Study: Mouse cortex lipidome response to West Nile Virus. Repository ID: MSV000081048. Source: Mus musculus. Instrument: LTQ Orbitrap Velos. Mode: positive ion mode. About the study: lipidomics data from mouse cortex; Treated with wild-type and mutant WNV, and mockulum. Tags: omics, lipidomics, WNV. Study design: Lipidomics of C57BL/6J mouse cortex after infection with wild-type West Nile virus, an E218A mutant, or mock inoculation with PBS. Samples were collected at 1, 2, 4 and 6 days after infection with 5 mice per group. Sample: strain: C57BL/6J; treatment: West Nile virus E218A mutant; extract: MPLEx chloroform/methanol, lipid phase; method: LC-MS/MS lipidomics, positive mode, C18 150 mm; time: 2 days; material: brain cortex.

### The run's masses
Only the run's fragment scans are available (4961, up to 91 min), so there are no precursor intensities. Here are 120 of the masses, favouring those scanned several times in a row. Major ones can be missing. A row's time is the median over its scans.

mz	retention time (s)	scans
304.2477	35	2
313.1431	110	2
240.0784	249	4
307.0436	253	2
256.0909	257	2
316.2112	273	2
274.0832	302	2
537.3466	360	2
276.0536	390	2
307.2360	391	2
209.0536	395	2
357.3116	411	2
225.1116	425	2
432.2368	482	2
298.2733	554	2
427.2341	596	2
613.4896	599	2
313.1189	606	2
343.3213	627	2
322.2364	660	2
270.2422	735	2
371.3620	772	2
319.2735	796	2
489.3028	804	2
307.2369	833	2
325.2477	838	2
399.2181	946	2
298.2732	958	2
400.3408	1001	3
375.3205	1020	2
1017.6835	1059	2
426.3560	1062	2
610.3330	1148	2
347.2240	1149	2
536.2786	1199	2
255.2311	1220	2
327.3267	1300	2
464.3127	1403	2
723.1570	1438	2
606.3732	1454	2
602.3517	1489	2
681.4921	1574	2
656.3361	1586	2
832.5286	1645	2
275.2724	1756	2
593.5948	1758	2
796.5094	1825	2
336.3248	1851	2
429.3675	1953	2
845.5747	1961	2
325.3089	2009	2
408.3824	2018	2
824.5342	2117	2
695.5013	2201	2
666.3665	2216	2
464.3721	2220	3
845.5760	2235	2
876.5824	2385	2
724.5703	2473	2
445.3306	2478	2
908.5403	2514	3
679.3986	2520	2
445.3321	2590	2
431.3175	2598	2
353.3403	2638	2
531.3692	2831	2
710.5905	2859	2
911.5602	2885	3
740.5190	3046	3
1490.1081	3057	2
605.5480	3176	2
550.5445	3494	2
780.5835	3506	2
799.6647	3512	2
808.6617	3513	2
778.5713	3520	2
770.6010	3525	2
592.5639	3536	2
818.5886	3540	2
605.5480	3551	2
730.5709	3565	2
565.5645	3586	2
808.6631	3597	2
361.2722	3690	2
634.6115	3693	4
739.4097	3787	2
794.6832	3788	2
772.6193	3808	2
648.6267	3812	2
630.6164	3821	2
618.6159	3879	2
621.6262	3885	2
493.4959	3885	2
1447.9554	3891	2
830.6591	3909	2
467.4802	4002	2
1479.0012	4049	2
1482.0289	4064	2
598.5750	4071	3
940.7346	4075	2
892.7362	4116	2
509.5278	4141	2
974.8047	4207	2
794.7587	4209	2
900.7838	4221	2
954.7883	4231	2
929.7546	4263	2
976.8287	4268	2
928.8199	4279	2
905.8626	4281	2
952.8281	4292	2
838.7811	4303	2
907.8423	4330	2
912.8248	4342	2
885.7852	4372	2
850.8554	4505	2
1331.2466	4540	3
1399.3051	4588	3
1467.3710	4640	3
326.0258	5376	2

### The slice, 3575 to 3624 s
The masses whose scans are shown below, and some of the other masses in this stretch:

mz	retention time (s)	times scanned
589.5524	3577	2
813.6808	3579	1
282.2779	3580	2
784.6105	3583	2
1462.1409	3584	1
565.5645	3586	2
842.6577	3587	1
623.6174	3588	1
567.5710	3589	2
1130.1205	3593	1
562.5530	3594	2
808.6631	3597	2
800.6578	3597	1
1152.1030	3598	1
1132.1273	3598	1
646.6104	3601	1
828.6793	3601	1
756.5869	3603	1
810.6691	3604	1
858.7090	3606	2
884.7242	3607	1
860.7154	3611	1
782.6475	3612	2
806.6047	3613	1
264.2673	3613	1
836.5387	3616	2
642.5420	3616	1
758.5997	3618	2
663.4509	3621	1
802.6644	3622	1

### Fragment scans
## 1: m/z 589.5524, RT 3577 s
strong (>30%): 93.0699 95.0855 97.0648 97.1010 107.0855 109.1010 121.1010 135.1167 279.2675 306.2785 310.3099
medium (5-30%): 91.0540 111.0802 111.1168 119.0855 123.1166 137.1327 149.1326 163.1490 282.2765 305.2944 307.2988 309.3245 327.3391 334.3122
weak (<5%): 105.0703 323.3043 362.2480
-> Best ion formula, uncertain: C39H73O3+. Estimated probability 0.59.
Peak formulas, by exact mass:
- 307.2988 = C21H39O+
- 279.2675 = C19H35O+
- 163.1490 = C12H19+
- 149.1326 = C11H17+
- 137.1327 = C10H17+
- 135.1167 = C10H15+
- 123.1166 = C9H15+
- 121.1010 = C9H13+
- 119.0855 = C9H11+
- 111.1168 = C8H15+
- 111.0802 = C7H11O+
- 109.1010 = C8H13+
- 107.0855 = C8H11+
- 97.1010 = C7H13+
- 97.0648 = C6H9O+
- 95.0855 = C7H11+
- 93.0699 = C7H9+
- 91.0540 = C7H7+

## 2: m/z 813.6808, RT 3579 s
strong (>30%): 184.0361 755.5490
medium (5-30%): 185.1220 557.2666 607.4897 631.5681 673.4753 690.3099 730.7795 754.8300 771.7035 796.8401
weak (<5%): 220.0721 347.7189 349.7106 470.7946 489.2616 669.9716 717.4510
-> Lipid SM 42:2;O2 (C47H93N2O6P, [M+H]+); chains and positions are not fixed. This scan alone may not settle the call. Estimated probability 0.91.
Peak formulas, by exact mass:
- 184.0361 = C4H11NO5P+

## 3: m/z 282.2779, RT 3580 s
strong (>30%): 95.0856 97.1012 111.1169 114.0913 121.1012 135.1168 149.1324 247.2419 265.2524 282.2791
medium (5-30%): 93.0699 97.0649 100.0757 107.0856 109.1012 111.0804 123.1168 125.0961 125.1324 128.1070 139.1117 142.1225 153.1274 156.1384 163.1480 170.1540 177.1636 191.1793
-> Tentatively the lipid FA 18:1 amide (C18H35NO, [M+H]+). Estimated probability 0.53.
Peak formulas, by exact mass:
- 282.2791 = C18H36NO+ precursor
- 265.2524 = C18H33O+ (NH3 lost)
- 247.2419 = C18H31+ (H2O + NH3 lost)
- 170.1540 = C10H20NO+
- 156.1384 = C9H18NO+
- 153.1274 = C10H17O+
- 149.1324 = C11H17+
- 142.1225 = C8H16NO+
- 139.1117 = C9H15O+
- 135.1168 = C10H15+
- 128.1070 = C7H14NO+
- 125.1324 = C9H17+
- 125.0961 = C8H13O+
- 123.1168 = C9H15+
- 121.1012 = C9H13+
- 114.0913 = C6H12NO+
- 111.1169 = C8H15+
- 111.0804 = C7H11O+
- 109.1012 = C8H13+
- 107.0856 = C8H11+
- 100.0757 = C5H10NO+
- 97.1012 = C7H13+
- 97.0649 = C6H9O+
- 95.0856 = C7H11+
- 93.0699 = C7H9+

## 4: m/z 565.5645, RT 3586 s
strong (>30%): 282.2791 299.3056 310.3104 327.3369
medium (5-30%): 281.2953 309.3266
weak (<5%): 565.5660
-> [M+H]+ of C36H72N2O2; probably N-[2-(hexadecanoylamino)ethyl]octadecanamide, CCCCCCCCCCCCCCCCCC(=O)NCCNC(=O)CCCCCCCCCCCCCCC or a near isomer. Estimated probability 0.73. Likely class: Fatty Acyls.
Peak formulas, by exact mass:
- 565.5660 = C36H73N2O2+ precursor
- 327.3369 = C20H43N2O+
- 310.3104 = C20H40NO+
- 309.3266 = C20H41N2+
- 299.3056 = C18H39N2O+
- 282.2791 = C18H36NO+
- 281.2953 = C18H37N2+

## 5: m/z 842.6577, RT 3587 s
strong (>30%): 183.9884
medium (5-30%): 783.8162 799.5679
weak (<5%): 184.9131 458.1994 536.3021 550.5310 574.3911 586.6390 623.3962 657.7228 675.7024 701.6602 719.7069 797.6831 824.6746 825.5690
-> Best ion formula, uncertain: C48H93NO8P+. This scan alone may not settle the call.

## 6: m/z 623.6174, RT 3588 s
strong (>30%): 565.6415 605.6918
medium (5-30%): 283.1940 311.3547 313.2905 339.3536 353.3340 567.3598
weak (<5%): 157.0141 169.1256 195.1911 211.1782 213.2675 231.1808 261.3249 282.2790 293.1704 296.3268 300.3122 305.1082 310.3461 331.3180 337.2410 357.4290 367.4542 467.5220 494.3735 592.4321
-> Reads as inorganic or metal-containing ion. This scan alone may not settle the call. Estimated probability 0.78.

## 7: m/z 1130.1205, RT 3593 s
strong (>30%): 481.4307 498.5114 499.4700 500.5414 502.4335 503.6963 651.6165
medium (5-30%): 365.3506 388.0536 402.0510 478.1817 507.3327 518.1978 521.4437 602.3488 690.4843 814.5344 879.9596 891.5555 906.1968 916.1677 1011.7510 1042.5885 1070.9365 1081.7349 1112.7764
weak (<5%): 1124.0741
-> Ion formula C72H145N4O4+; adduct and structure open. Another ion of the same compound would help confirm this.

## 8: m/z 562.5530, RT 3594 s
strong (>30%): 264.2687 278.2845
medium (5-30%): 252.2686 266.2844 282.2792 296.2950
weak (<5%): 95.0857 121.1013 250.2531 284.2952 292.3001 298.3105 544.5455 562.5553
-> Level 3: Cer 37:1;O2 | C37H73NO3 | [M+H-H2O]+.
Peak formulas, by exact mass:
- 562.5553 = C37H72NO2+ precursor
- 296.2950 = C19H38NO+
- 292.3001 = C20H38N+
- 282.2792 = C18H36NO+
- 278.2845 = C19H36N+
- 266.2844 = C18H36N+
- 264.2687 = C18H34N+
- 252.2686 = C17H34N+

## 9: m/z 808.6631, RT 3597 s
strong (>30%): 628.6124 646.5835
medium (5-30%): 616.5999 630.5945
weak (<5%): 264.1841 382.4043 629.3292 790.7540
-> Best ion formula, uncertain: C48H90NO8+. Estimated probability 0.72.
Peak formulas, by exact mass:
- 628.6124 = C43H80O2+•
- 616.5999 = C41H78NO2+

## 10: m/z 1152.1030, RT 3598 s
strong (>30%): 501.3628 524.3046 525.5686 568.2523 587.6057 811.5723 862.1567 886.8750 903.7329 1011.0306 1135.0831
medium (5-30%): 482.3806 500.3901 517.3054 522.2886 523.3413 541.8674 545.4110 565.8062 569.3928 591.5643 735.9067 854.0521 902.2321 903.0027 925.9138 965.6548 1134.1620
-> Ion formula C72H144N4NaO4+; adduct and structure open. Another ion of the same compound would help confirm this. Some main peaks are unassigned, so the spectrum may be mixed.

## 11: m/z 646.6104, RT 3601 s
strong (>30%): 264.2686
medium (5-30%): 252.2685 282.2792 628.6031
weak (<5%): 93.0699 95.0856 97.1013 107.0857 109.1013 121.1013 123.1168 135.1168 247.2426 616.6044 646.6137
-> Lipid: Cer 18:1;O2/24:2 (C42H79NO3, [M+H]+).
Peak formulas, by exact mass:
- 646.6137 = C42H80NO3+ precursor
- 628.6031 = C42H78NO2+ (H2O lost)
- 282.2792 = C18H36NO+
- 264.2686 = C18H34N+
- 252.2685 = C17H34N+

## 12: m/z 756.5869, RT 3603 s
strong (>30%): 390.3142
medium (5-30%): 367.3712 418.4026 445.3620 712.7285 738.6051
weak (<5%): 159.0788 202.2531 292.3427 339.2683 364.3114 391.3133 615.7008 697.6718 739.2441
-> Tentatively the lipid PE 38:1 (C43H84NO8P, [M+H-H2O]+). Estimated probability 0.51.
Peak formulas, by exact mass:
- 418.4026 = C28H52NO+

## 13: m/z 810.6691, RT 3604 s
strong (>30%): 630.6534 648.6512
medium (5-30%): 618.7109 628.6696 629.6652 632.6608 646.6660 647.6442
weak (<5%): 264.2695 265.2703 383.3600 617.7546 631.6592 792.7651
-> Best ion formula, uncertain: C48H90NO8+. What was isolated is the M+2 isotope of that ion.

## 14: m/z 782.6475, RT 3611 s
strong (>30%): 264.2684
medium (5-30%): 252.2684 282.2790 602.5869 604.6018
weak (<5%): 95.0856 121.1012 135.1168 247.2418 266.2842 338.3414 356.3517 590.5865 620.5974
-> HexCer 18:1;O2/22:1, C46H87NO8, [M+H]+; hexosylceramide by its class-specific fragments.
Peak formulas, by exact mass:
- 604.6018 = C40H78NO2+
- 602.5869 = C40H76NO2+
- 282.2790 = C18H36NO+
- 264.2684 = C18H34N+
- 252.2684 = C17H34N+

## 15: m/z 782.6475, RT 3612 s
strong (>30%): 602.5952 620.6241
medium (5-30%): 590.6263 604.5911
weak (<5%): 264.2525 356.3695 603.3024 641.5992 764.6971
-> Best ion formula, uncertain: C46H88NO8+.

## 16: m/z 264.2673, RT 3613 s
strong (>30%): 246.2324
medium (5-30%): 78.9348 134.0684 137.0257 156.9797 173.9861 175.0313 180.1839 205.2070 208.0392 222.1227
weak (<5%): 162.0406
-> Best ion formula, uncertain: C18H34N+. Another ion of the same compound would help confirm this.

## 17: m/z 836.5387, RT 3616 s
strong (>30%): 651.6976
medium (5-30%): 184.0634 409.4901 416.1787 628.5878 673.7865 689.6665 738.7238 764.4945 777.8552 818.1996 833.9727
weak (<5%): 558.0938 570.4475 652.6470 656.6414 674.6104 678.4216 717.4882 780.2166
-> Ion formula C46H79NO10P+; adduct and structure open. This scan alone may not settle the call. Some main peaks are unassigned, so the spectrum may be mixed.

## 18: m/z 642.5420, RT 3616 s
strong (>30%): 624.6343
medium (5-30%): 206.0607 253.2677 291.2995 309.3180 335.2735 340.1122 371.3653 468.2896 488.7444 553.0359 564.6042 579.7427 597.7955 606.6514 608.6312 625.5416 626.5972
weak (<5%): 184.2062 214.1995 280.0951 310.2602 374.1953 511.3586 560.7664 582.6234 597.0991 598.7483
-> Best ion formula, uncertain: C41H72NO4+.

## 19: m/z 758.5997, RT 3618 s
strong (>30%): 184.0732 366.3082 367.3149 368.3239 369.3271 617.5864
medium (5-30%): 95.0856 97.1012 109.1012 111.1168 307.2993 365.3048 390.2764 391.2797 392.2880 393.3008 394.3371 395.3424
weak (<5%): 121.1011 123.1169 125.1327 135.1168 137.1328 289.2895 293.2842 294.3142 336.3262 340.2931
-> Precursor ion composition C43H85NO7P+; no structure assigned.
Peak formulas, by exact mass:
- 617.5864 = C41H77O3+
- 393.3008 = C24H41O4+
- 390.2764 = C20H41NO4P+
- 365.3048 = C23H41O3+
- 307.2993 = C21H39O+
- 184.0732 = C5H15NO4P+
- 125.1327 = C9H17+
- 123.1169 = C9H15+
- 121.1011 = C9H13+
- 111.1168 = C8H15+
- 109.1012 = C8H13+
- 97.1012 = C7H13+
- 95.0856 = C7H11+

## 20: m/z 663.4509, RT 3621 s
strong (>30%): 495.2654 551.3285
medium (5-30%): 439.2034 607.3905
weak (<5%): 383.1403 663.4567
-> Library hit: Tris(2,4-di-tert-butylphenyl)phosphate; C42H63O4P; [M+H]+; CC(C)(C)c1ccc(OP(=O)(Oc2ccc(C(C)(C)C)cc2C(C)(C)C)Oc2ccc(C(C)(C)C)cc2C(C)(C)C)c(C(C)(C)C)c1.
Peak formulas, by exact mass:
- 663.4567 = C42H64O4P+ precursor
- 607.3905 = C38H56O4P+ (C4H8 lost)
- 551.3285 = C34H48O4P+
- 495.2654 = C30H40O4P+
- 439.2034 = C26H32O4P+
- 383.1403 = C22H24O4P+

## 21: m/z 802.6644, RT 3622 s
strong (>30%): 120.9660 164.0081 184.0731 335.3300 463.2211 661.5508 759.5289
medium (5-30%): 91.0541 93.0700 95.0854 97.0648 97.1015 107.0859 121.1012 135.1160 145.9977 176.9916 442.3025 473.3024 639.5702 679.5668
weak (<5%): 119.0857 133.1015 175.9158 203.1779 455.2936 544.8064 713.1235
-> ether phosphatidylcholine; PC O-38:1; C46H92NO7P; [M+H]+.
Peak formulas, by exact mass:
- 679.5668 = C38H80O7P+
- 661.5508 = C38H78O6P+
- 639.5702 = C43H75O3+
- 335.3300 = C23H43O+
- 184.0731 = C5H15NO4P+
- 135.1160 = C10H15+
- 121.1012 = C9H13+
- 119.0857 = C9H11+
- 107.0859 = C8H11+
- 97.1015 = C7H13+
- 97.0648 = C6H9O+
- 95.0854 = C7H11+
- 93.0700 = C7H9+
- 91.0541 = C7H7+

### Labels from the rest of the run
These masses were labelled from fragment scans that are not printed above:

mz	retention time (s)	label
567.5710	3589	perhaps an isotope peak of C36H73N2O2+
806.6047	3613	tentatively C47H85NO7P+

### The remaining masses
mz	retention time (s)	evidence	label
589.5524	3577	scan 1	tentatively C39H73O3+
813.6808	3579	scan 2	likely SM 42:2;O2, C47H93N2O6P [M+H]+
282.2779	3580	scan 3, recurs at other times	tentatively FA 18:1 amide, C18H35NO [M+H]+, usually a lab contaminant (perhaps background, or a peak's tail)
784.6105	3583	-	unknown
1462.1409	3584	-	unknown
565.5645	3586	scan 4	likely N-[2-(hexadecanoylamino)ethyl]octadecanamide or an isomer, C36H72N2O2 [M+H]+, usually a lab contaminant
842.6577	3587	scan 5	tentatively C48H93NO8P+
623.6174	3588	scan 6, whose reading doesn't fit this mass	unknown
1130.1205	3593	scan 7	probably C72H145N4O4+
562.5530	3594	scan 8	Cer 37:1;O2, C37H73NO3 [M+H-H2O]+
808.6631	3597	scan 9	tentatively C48H90NO8+
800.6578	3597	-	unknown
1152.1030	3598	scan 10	probably C72H144N4NaO4+ (the spectrum may be mixed)
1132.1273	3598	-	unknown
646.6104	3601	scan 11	Cer 18:1;O2/24:2, C42H79NO3 [M+H]+
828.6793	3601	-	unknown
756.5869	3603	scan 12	tentatively PE 38:1, C43H84NO8P [M+H-H2O]+
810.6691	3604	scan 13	perhaps an isotope peak of C48H90NO8+
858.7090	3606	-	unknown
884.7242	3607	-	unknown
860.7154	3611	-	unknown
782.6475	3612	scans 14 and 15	HexCer 18:1;O2/22:1, C46H87NO8 [M+H]+
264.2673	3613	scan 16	tentatively C18H34N+
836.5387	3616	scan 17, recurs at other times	probably C46H79NO10P+ (the spectrum may be mixed) (perhaps background, or a peak's tail)
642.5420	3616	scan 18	tentatively C41H72NO4+
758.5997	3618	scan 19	C43H85NO7P+
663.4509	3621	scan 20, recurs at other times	putatively Tris(2,4-di-tert-butylphenyl)phosphate, C42H63O4P [M+H]+, usually a lab contaminant (perhaps background, or a peak's tail)
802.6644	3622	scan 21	PC O-38:1, C46H92NO7P [M+H]+